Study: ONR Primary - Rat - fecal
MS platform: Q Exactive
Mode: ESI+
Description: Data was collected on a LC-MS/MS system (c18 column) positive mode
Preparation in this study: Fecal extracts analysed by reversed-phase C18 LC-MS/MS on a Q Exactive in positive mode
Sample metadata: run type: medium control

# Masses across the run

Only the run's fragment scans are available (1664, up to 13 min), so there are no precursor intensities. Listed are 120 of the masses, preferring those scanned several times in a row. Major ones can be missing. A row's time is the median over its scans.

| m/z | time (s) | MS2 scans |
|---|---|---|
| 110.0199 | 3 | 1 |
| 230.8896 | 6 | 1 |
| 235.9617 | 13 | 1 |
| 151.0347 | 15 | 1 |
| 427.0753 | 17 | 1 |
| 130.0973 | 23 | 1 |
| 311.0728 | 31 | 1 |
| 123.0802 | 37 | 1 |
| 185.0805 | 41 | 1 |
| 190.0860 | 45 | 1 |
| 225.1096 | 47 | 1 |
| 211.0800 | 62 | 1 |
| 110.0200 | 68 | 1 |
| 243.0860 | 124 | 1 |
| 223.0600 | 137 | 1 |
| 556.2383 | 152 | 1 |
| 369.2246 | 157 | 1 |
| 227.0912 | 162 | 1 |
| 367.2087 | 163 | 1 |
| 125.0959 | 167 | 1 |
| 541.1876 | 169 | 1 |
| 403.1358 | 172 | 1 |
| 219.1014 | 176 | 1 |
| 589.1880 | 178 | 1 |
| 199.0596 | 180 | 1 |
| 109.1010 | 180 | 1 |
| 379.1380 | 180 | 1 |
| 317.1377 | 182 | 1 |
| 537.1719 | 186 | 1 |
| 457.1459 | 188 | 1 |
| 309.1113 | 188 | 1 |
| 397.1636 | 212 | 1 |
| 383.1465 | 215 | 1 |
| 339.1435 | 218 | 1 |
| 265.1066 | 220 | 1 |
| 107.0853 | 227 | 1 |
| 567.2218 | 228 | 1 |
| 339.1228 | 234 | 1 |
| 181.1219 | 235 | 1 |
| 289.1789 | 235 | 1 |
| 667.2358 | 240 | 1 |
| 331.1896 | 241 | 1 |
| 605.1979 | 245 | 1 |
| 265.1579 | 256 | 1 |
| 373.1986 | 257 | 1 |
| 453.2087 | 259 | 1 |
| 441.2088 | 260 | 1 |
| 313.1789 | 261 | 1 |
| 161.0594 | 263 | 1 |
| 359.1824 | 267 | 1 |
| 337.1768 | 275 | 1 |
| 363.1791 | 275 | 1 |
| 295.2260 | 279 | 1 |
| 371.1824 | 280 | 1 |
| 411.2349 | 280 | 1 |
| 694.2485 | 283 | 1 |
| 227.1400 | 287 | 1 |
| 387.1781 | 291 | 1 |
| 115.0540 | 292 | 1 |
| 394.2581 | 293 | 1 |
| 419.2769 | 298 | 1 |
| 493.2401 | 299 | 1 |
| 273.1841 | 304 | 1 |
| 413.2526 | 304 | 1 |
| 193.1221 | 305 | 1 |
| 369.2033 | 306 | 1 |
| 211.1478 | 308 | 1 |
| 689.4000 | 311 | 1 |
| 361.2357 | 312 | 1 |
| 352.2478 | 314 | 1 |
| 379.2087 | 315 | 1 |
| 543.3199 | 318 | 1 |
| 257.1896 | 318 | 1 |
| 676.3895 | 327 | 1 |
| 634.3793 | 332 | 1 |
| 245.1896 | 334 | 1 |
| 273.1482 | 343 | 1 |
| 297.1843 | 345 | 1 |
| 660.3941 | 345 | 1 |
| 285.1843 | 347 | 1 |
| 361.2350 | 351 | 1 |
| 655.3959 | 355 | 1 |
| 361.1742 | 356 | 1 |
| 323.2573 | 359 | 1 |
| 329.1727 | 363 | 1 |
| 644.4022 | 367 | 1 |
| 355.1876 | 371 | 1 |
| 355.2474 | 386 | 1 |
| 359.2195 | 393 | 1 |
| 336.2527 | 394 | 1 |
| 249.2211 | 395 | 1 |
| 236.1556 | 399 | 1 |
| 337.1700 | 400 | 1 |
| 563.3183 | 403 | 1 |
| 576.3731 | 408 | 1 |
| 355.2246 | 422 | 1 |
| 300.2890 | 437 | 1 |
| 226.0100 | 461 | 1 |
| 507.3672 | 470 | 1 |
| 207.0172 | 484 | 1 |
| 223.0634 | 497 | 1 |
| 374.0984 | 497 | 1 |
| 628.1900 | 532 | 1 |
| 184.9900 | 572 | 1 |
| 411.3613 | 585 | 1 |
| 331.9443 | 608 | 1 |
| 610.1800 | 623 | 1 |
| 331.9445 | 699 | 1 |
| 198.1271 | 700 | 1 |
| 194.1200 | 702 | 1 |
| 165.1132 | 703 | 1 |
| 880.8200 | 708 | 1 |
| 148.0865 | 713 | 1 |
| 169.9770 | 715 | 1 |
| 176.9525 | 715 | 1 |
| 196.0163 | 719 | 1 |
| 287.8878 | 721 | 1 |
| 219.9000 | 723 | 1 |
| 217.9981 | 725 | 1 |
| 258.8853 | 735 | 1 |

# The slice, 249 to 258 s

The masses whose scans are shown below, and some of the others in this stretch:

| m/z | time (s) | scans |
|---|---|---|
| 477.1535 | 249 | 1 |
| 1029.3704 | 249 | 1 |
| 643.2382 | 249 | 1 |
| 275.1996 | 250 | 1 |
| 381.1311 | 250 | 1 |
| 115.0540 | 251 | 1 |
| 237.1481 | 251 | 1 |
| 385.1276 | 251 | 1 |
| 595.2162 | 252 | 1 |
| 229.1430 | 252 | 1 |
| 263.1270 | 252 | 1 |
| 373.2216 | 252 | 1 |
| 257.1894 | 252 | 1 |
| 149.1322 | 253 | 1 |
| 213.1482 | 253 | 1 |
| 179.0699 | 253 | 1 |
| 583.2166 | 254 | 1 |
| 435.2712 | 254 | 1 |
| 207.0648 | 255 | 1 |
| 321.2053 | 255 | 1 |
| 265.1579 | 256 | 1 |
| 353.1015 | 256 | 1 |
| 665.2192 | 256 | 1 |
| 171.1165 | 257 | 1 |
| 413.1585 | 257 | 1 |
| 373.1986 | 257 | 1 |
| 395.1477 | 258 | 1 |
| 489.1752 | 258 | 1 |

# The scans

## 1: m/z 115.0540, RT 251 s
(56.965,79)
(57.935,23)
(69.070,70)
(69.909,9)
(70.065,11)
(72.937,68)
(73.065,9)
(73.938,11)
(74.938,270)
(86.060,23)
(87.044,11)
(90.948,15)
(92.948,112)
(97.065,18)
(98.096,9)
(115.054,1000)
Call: Composition C9H7+; not identified further. Another ion of the same compound would help confirm this.

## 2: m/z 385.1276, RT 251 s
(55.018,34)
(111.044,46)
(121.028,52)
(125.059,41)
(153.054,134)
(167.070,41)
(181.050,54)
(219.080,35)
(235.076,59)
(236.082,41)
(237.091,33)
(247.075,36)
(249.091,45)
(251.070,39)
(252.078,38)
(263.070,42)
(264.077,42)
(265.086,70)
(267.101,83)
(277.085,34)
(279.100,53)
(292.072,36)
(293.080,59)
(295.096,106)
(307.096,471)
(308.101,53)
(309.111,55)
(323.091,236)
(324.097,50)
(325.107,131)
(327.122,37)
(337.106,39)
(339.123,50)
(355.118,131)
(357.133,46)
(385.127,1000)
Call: Composition C21H21O7+; not identified further. (p = 1.00).
Fragment ions:
- 385.127 C21H21O7+ precursor
- 357.133 C20H21O6+ (loss of CO)
- 355.118 C20H19O6+ (loss of CH2O)
- 339.123 C20H19O5+ (loss of CH2O2)
- 337.106 C20H17O5+ (loss of CH4O2)
- 327.122 C19H19O5+ (loss of C2H2O2)
- 325.107 C19H17O5+ (loss of C2H4O2)
- 323.091 C19H15O5+ (loss of C2H6O2)
- 309.111 C19H17O4+ (loss of C2H4O3)
- 307.096 C19H15O4+ (loss of C2H6O3)
- 295.096 C18H15O4+ (loss of C3H6O3)
- 293.080 C18H13O4+ (loss of C3H8O3)
- 277.085 C18H13O3+
- 267.101 C17H15O3+
- 265.086 C17H13O3+
- 263.070 C17H11O3+
- 251.070 C16H11O3+
- 249.091 C17H13O2+
- 247.075 C17H11O2+
- 237.091 C16H13O2+
- 235.076 C16H11O2+
- 219.080 C16H11O+
- 181.050 C9H9O4+
- 167.070 C9H11O3+
- 153.054 C8H9O3+
- 125.059 C7H9O2+
- 121.028 C7H5O2+
- 111.044 C6H7O2+
- 55.018 C3H3O+

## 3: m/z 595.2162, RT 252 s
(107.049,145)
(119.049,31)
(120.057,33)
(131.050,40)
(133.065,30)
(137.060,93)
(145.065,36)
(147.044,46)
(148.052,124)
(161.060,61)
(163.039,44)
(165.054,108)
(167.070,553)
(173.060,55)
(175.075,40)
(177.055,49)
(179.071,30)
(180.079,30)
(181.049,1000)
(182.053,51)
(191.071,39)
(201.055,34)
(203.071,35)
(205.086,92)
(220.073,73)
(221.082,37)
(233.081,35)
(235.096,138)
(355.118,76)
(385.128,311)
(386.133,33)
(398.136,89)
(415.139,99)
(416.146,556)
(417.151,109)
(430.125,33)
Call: Ion formula probably C32H35O11+. This scan alone may not settle the call. (p = 0.87).
Fragment ions:
- 416.146 C22H24O8+•
- 415.139 C22H23O8+
- 385.128 C21H21O7+
- 355.118 C20H19O6+
- 235.096 C13H15O4+
- 205.086 C12H13O3+
- 181.049 C9H9O4+
- 177.055 C10H9O3+
- 173.060 C11H9O2+
- 167.070 C9H11O3+
- 165.054 C9H9O3+
- 163.039 C9H7O3+
- 161.060 C10H9O2+
- 148.052 C9H8O2+•
- 147.044 C9H7O2+
- 137.060 C8H9O2+
- 107.049 C7H7O+

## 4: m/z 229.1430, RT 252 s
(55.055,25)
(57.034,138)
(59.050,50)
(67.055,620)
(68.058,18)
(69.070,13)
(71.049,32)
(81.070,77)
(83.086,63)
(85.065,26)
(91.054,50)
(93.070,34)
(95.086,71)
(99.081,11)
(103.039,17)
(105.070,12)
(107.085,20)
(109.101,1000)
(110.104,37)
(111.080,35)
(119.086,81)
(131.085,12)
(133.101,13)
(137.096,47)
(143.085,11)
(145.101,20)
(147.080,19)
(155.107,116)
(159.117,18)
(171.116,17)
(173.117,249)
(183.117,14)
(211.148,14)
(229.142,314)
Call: C12H21O4+; most likely C12H20O4 as [M+H]+. No structure assigned. (p = 0.96).
Fragment ions:
- 229.142 C12H21O4+ precursor
- 173.117 C9H17O3+ (loss of C3H4O)
- 155.107 C9H15O2+ (loss of C3H6O2)
- 137.096 C9H13O+ (loss of C3H8O3)
- 119.086 C9H11+
- 109.101 C8H13+
- 95.086 C7H11+
- 91.054 C7H7+
- 83.086 C6H11+
- 81.070 C6H9+
- 67.055 C5H7+
- 59.050 C3H7O+
- 57.034 C3H5O+

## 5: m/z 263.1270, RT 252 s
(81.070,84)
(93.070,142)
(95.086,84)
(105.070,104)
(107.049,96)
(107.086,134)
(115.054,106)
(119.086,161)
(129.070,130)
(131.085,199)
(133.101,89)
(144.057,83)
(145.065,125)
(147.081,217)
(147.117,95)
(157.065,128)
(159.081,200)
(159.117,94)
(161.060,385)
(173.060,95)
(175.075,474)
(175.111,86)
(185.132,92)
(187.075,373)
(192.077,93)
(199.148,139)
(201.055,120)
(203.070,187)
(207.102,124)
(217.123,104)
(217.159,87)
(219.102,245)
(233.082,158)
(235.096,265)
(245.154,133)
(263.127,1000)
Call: Composition C15H19O4+; not identified further. (p = 0.99).
Fragment ions:
- 263.127 C15H19O4+ precursor
- 235.096 C13H15O4+ (loss of C2H4)
- 233.082 C13H13O4+ (loss of C2H6)
- 219.102 C13H15O3+ (loss of C2H4O)
- 217.123 C14H17O2+ (loss of CH2O2)
- 207.102 C12H15O3+ (loss of C3H4O)
- 203.070 C12H11O3+ (loss of C3H8O)
- 201.055 C12H9O3+
- 192.077 C11H12O3+•
- 187.075 C12H11O2+ (loss of C3H8O2)
- 185.132 C14H17+ (loss of CH2O4)
- 175.111 C12H15O+ (loss of C3H4O3)
- 175.075 C11H11O2+ (loss of C4H8O2)
- 173.060 C11H9O2+ (loss of C4H10O2)
- 161.060 C10H9O2+
- 159.117 C12H15+
- 159.081 C11H11O+
- 157.065 C11H9O+
- 147.117 C11H15+
- 147.081 C10H11O+
- 145.065 C10H9O+
- 144.057 C10H8O+•
- 133.101 C10H13+
- 131.085 C10H11+
- 129.070 C10H9+
- 119.086 C9H11+
- 115.054 C9H7+
- 107.086 C8H11+
- 107.049 C7H7O+
- 105.070 C8H9+
- 95.086 C7H11+
- 93.070 C7H9+
- 81.070 C6H9+

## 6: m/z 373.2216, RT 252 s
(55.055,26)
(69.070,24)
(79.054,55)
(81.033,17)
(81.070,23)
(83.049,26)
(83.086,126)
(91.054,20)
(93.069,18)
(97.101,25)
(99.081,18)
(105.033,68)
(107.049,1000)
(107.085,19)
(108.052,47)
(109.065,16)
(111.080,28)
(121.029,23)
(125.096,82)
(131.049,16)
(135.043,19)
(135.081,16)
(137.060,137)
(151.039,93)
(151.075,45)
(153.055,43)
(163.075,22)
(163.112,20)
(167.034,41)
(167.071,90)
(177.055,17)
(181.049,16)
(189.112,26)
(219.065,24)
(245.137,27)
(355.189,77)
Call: C19H33O7+; most likely C19H32O7 as [M+H]+. No structure assigned. (p = 0.84).
Fragment ions:
- 167.071 C9H11O3+
- 167.034 C8H7O4+
- 153.055 C8H9O3+
- 151.075 C9H11O2+
- 151.039 C8H7O3+
- 137.060 C8H9O2+
- 125.096 C8H13O+
- 107.049 C7H7O+
- 105.033 C7H5O+
- 83.086 C6H11+
- 79.054 C6H7+

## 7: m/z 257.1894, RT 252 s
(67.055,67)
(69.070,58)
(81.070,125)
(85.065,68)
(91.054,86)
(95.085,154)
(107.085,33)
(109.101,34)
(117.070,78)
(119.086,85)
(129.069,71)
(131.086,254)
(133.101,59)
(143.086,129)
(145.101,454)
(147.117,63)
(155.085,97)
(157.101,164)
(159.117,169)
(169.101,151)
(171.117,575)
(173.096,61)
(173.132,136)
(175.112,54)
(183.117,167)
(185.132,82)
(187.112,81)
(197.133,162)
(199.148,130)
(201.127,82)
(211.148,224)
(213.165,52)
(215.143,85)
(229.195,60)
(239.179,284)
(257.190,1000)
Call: Composition C18H25O+; not identified further. (p = 1.00).
Fragment ions:
- 257.190 C18H25O+ precursor
- 239.179 C18H23+ (loss of H2O)
- 229.195 C17H25+ (loss of CO)
- 215.143 C15H19O+ (loss of C3H6)
- 213.165 C16H21+ (loss of C2H4O)
- 211.148 C16H19+ (loss of C2H6O)
- 201.127 C14H17O+ (loss of C4H8)
- 199.148 C15H19+ (loss of C3H6O)
- 197.133 C15H17+ (loss of C3H8O)
- 187.112 C13H15O+ (loss of C5H10)
- 185.132 C14H17+ (loss of C4H8O)
- 183.117 C14H15+ (loss of C4H10O)
- 175.112 C12H15O+ (loss of C6H10)
- 173.132 C13H17+ (loss of C5H8O)
- 173.096 C12H13O+ (loss of C6H12)
- 171.117 C13H15+ (loss of C5H10O)
- 169.101 C13H13+ (loss of C5H12O)
- 159.117 C12H15+ (loss of C6H10O)
- 157.101 C12H13+
- 155.085 C12H11+
- 147.117 C11H15+
- 145.101 C11H13+
- 143.086 C11H11+
- 133.101 C10H13+
- 131.086 C10H11+
- 129.069 C10H9+
- 119.086 C9H11+
- 117.070 C9H9+
- 109.101 C8H13+
- 107.085 C8H11+
- 95.085 C7H11+
- 91.054 C7H7+
- 85.065 C5H9O+
- 81.070 C6H9+
- 69.070 C5H9+
- 67.055 C5H7+

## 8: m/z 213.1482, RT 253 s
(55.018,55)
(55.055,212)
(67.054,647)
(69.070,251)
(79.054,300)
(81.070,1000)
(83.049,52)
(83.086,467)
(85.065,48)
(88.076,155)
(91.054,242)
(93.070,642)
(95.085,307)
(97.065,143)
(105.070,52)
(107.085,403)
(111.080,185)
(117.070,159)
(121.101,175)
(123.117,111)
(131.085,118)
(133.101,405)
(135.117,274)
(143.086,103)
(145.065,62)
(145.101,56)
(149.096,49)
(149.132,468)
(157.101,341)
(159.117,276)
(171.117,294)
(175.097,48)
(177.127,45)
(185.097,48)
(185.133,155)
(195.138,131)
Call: Composition C12H21O3+; not identified further. (p = 1.00).
Fragment ions:
- 195.138 C12H19O2+ (loss of H2O)
- 177.127 C12H17O+ (loss of 2 H2O)
- 159.117 C12H15+ (loss of 3 H2O)
- 149.132 C11H17+ (loss of CH2O2 + H2O)
- 149.096 C10H13O+
- 145.101 C11H13+
- 143.086 C11H11+
- 135.117 C10H15+ (loss of C2H6O3)
- 133.101 C10H13+
- 131.085 C10H11+
- 123.117 C9H15+ (loss of C3H6O3)
- 121.101 C9H13+ (loss of C3H8O3)
- 117.070 C9H9+
- 111.080 C7H11O+
- 107.085 C8H11+
- 105.070 C8H9+
- 97.065 C6H9O+
- 95.085 C7H11+
- 93.070 C7H9+
- 91.054 C7H7+
- 85.065 C5H9O+
- 83.086 C6H11+
- 83.049 C5H7O+
- 81.070 C6H9+
- 79.054 C6H7+
- 69.070 C5H9+
- 67.054 C5H7+
- 55.055 C4H7+
- 55.018 C3H3O+

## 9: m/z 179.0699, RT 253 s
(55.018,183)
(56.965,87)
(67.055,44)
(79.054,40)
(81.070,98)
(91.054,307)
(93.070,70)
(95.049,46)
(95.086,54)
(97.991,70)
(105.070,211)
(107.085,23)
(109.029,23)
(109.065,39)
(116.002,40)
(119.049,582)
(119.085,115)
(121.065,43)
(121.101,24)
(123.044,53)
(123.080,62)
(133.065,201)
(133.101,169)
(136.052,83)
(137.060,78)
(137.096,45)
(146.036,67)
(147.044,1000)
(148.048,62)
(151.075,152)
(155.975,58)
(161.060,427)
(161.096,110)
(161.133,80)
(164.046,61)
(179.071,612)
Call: Neutral formula C10H10O3 ([M+H]+); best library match Coniferyl aldehyde, SMILES COc1cc(C=CC=O)ccc1O. Class: Phenols.
Fragment ions:
- 179.071 C10H11O3+ precursor
- 161.060 C10H9O2+ (loss of H2O)
- 151.075 C9H11O2+ (loss of CO)
- 147.044 C9H7O2+ coumaroyl acylium
- 137.060 C8H9O2+ (loss of C2H2O)
- 133.065 C9H9O+ (loss of CH2O2)
- 123.080 C8H11O+ (loss of C2O2)
- 123.044 C7H7O2+ (loss of C3H4O)
- 121.065 C8H9O+ (loss of C2H2O2)
- 119.049 C8H7O+ (loss of C2H4O2)
- 109.065 C7H9O+ (loss of C3H2O2)
- 105.070 C8H9+ (loss of C2H2O3)
- 95.086 C7H11+ (loss of C3O3)
- 95.049 C6H7O+ (loss of C4H4O2)
- 93.070 C7H9+ (loss of C3H2O3)
- 91.054 C7H7+ benzyl/tropylium
- 79.054 C6H7+
- 67.055 C5H7+
- 55.018 C3H3O+

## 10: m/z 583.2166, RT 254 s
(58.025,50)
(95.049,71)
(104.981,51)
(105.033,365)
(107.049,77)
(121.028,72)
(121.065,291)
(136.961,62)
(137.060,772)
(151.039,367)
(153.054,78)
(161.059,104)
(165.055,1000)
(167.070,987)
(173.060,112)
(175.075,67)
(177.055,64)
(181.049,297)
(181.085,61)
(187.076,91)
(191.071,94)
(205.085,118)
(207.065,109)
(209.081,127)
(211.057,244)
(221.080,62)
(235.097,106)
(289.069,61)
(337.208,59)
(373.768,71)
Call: Ion formula probably C31H35O11+. (p = 0.61). Class: Furanoid lignans.
Fragment ions:
- 235.097 C13H15O4+
- 221.080 C12H13O4+
- 209.081 C11H13O4+
- 207.065 C11H11O4+
- 205.085 C12H13O3+
- 191.071 C11H11O3+
- 187.076 C12H11O2+
- 181.085 C10H13O3+
- 181.049 C9H9O4+
- 177.055 C10H9O3+
- 175.075 C11H11O2+
- 173.060 C11H9O2+
- 167.070 C9H11O3+
- 165.055 C9H9O3+
- 161.059 C10H9O2+
- 153.054 C8H9O3+
- 151.039 C8H7O3+
- 137.060 C8H9O2+
- 121.065 C8H9O+
- 121.028 C7H5O2+
- 107.049 C7H7O+
- 105.033 C7H5O+
- 104.981 C2HO5+
- 95.049 C6H7O+

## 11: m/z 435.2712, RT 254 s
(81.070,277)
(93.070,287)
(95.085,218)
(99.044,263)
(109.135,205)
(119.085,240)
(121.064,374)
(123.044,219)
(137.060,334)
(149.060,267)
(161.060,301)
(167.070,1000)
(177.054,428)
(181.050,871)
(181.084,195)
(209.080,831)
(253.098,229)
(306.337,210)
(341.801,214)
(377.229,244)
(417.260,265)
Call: Ranked ion formulas (unconfirmed): C23H40NaO6+, score 0.59. Top candidate: [M+Na]+ of C23H40O6. Assuming C23H40NaO6+: fragment formulas: 417.260 C23H38NaO5+, 377.229 C20H34NaO5+, 209.080 C11H13O4+, 181.084 C8H14NaO3+, 181.050 C9H9O4+, 177.054 C10H9O3+, 167.070 C9H11O3+, 161.060 C10H9O2+, 149.060 C9H9O2+, 137.060 C8H9O2+, 123.044 C7H7O2+, 121.064 C8H9O+, 119.085 C9H11+, 99.044 C5H7O2+, 95.085 C7H11+, 93.070 C7H9+, 81.070 C6H9+. Neutral losses: H2O to 417.260.

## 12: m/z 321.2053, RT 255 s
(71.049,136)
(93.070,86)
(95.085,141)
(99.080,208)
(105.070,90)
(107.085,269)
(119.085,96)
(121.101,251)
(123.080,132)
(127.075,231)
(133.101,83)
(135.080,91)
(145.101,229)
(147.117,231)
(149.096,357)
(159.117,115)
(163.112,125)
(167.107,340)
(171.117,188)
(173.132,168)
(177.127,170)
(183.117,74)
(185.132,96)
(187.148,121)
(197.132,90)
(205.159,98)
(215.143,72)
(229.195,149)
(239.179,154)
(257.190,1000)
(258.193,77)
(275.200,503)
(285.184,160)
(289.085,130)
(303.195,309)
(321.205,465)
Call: C19H29O4+; most likely C19H28O4 as [M+H]+. No structure assigned. (p = 0.71).
Fragment ions:
- 321.205 C19H29O4+ precursor
- 303.195 C19H27O3+ (loss of H2O)
- 285.184 C19H25O2+ (loss of 2 H2O)
- 275.200 C18H27O2+ (loss of CH2O2)
- 257.190 C18H25O+ (loss of CH2O2 + H2O)
- 239.179 C18H23+
- 229.195 C17H25+ (loss of C2H4O4)
- 215.143 C15H19O+
- 205.159 C14H21O+
- 187.148 C14H19+
- 185.132 C14H17+
- 177.127 C12H17O+
- 173.132 C13H17+
- 171.117 C13H15+
- 167.107 C10H15O2+
- 163.112 C11H15O+
- 159.117 C12H15+
- 149.096 C10H13O+
- 147.117 C11H15+
- 145.101 C11H13+
- 135.080 C9H11O+
- 133.101 C10H13+
- 127.075 C7H11O2+
- 123.080 C8H11O+
- 121.101 C9H13+
- 119.085 C9H11+
- 107.085 C8H11+
- 105.070 C8H9+
- 99.080 C6H11O+
- 95.085 C7H11+
- 93.070 C7H9+
- 71.049 C4H7O+

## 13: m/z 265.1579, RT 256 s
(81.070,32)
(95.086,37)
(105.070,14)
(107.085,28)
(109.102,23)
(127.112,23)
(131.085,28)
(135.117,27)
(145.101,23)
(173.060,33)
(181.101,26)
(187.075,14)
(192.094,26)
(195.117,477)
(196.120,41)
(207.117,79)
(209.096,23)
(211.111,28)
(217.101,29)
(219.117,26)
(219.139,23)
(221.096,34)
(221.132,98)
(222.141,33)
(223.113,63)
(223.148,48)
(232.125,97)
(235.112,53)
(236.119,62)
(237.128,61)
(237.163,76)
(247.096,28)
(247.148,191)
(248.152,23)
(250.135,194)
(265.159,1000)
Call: Composition C19H21O+; not identified further. (p = 1.00).
Fragment ions:
- 265.159 C19H21O+ precursor
- 250.135 C18H18O+•
- 247.148 C19H19+ (loss of H2O)
- 237.163 C18H21+ (loss of CO)
- 237.128 C17H17O+ (loss of C2H4)
- 236.119 C17H16O+•
- 235.112 C17H15O+ (loss of C2H6)
- 232.125 C18H16+•
- 223.148 C17H19+ (loss of C2H2O)
- 221.132 C17H17+ (loss of C2H4O)
- 221.096 C16H13O+ (loss of C3H8)
- 219.117 C17H15+ (loss of C2H6O)
- 217.101 C17H13+
- 211.111 C15H15O+ (loss of C4H6)
- 209.096 C15H13O+ (loss of C4H8)
- 207.117 C16H15+ (loss of C3H6O)
- 195.117 C15H15+ (loss of C4H6O)
- 181.101 C14H13+ (loss of C5H8O)
- 145.101 C11H13+
- 135.117 C10H15+
- 131.085 C10H11+
- 127.112 C8H15O+
- 109.102 C8H13+
- 107.085 C8H11+
- 95.086 C7H11+
- 81.070 C6H9+

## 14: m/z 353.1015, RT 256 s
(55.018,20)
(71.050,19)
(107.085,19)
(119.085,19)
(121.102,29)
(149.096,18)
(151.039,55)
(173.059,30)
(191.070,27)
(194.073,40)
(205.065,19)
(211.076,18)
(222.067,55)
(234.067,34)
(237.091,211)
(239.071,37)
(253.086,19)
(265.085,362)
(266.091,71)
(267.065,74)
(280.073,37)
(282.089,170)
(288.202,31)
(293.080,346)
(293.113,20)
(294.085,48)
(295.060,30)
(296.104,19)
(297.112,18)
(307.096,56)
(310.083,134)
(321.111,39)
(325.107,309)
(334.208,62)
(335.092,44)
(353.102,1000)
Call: C20H17O6+; most likely C20H16O6 as [M+H]+. No structure assigned. (p = 0.73).
Fragment ions:
- 353.102 C20H17O6+ precursor
- 335.092 C20H15O5+ (loss of H2O)
- 325.107 C19H17O5+ (loss of CO)
- 310.083 C18H14O5+•
- 307.096 C19H15O4+ (loss of CH2O2)
- 297.112 C18H17O4+ (loss of C2O2)
- 295.060 C17H11O5+ (loss of C3H6O)
- 293.080 C18H13O4+ (loss of C2H4O2)
- 282.089 C17H14O4+•
- 280.073 C17H12O4+•
- 267.065 C16H11O4+ (loss of C4H6O2)
- 265.085 C17H13O3+ (loss of C3H4O3)
- 253.086 C16H13O3+
- 239.071 C15H11O3+
- 237.091 C16H13O2+
- 222.067 C15H10O2+•
- 211.076 C14H11O2+
- 205.065 C15H9O+
- 194.073 C14H10O+•
- 191.070 C11H11O3+
- 173.059 C11H9O2+
- 151.039 C8H7O3+
- 119.085 C9H11+
- 107.085 C8H11+
- 71.050 C4H7O+
- 55.018 C3H3O+

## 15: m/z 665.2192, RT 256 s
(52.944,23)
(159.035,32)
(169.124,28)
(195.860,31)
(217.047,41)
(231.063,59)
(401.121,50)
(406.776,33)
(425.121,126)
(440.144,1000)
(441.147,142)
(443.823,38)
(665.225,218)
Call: C33H38NaO13+; most likely C33H38O13 as [M+Na]+. No structure assigned. (p = 0.98). Class: Furanoid lignans.
Fragment ions:
- 665.225 C33H38NaO13+ precursor
- 440.144 C22H25NaO8+•
- 425.121 C21H22NaO8+
- 401.121 C19H22NaO8+
- 231.063 C11H12NaO4+
- 217.047 C10H10NaO4+
Ranked candidates for C33H38O13 [M+Na]+:
- HDPP-syringaresinol, COc1cc(C(=O)C(CO)Oc2c(OC)cc(C3OCC4C(c5cc(OC)c(O)c(OC)c5)OCC34)cc2OC)cc(OC)c1O (in silico), p=0.23
- none of these, p=0.77

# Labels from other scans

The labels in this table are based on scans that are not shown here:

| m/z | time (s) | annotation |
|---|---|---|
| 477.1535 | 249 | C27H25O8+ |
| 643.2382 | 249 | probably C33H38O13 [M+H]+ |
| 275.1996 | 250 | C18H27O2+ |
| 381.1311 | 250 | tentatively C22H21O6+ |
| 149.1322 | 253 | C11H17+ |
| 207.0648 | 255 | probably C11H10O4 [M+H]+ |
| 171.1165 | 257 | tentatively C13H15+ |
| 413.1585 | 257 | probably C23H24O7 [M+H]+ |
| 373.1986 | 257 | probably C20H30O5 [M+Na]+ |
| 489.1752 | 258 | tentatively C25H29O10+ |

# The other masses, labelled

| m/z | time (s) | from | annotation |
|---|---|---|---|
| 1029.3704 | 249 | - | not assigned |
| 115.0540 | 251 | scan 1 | probably C9H7+ |
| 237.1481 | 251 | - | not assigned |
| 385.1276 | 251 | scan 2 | C21H21O7+ |
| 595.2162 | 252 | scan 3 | tentatively C32H35O11+ |
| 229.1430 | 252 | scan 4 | probably C12H20O4 [M+H]+ |
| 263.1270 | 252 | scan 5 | C15H19O4+ |
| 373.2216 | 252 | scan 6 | probably C19H32O7 [M+H]+ |
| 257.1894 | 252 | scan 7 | C18H25O+ |
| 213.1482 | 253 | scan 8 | C12H21O3+ |
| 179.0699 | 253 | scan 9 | putatively Coniferyl aldehyde, C10H10O3 [M+H]+ |
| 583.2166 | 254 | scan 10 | tentatively C31H35O11+ |
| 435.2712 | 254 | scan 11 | not assigned |
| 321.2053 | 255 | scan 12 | probably C19H28O4 [M+H]+ |
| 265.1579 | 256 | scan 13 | C19H21O+ |
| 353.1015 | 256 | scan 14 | probably C20H16O6 [M+H]+ |
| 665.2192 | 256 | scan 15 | probably C33H38O13 [M+Na]+ |
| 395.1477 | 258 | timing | probably [M+H-H2O]+ of the molecule that gives 413.1585 (C23H24O7) |

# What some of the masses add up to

- At 257 s, 2 masses probably come from one molecule, C23H24O7: 413.1585 [M+H]+ and 395.1477 [M+H-H2O]+.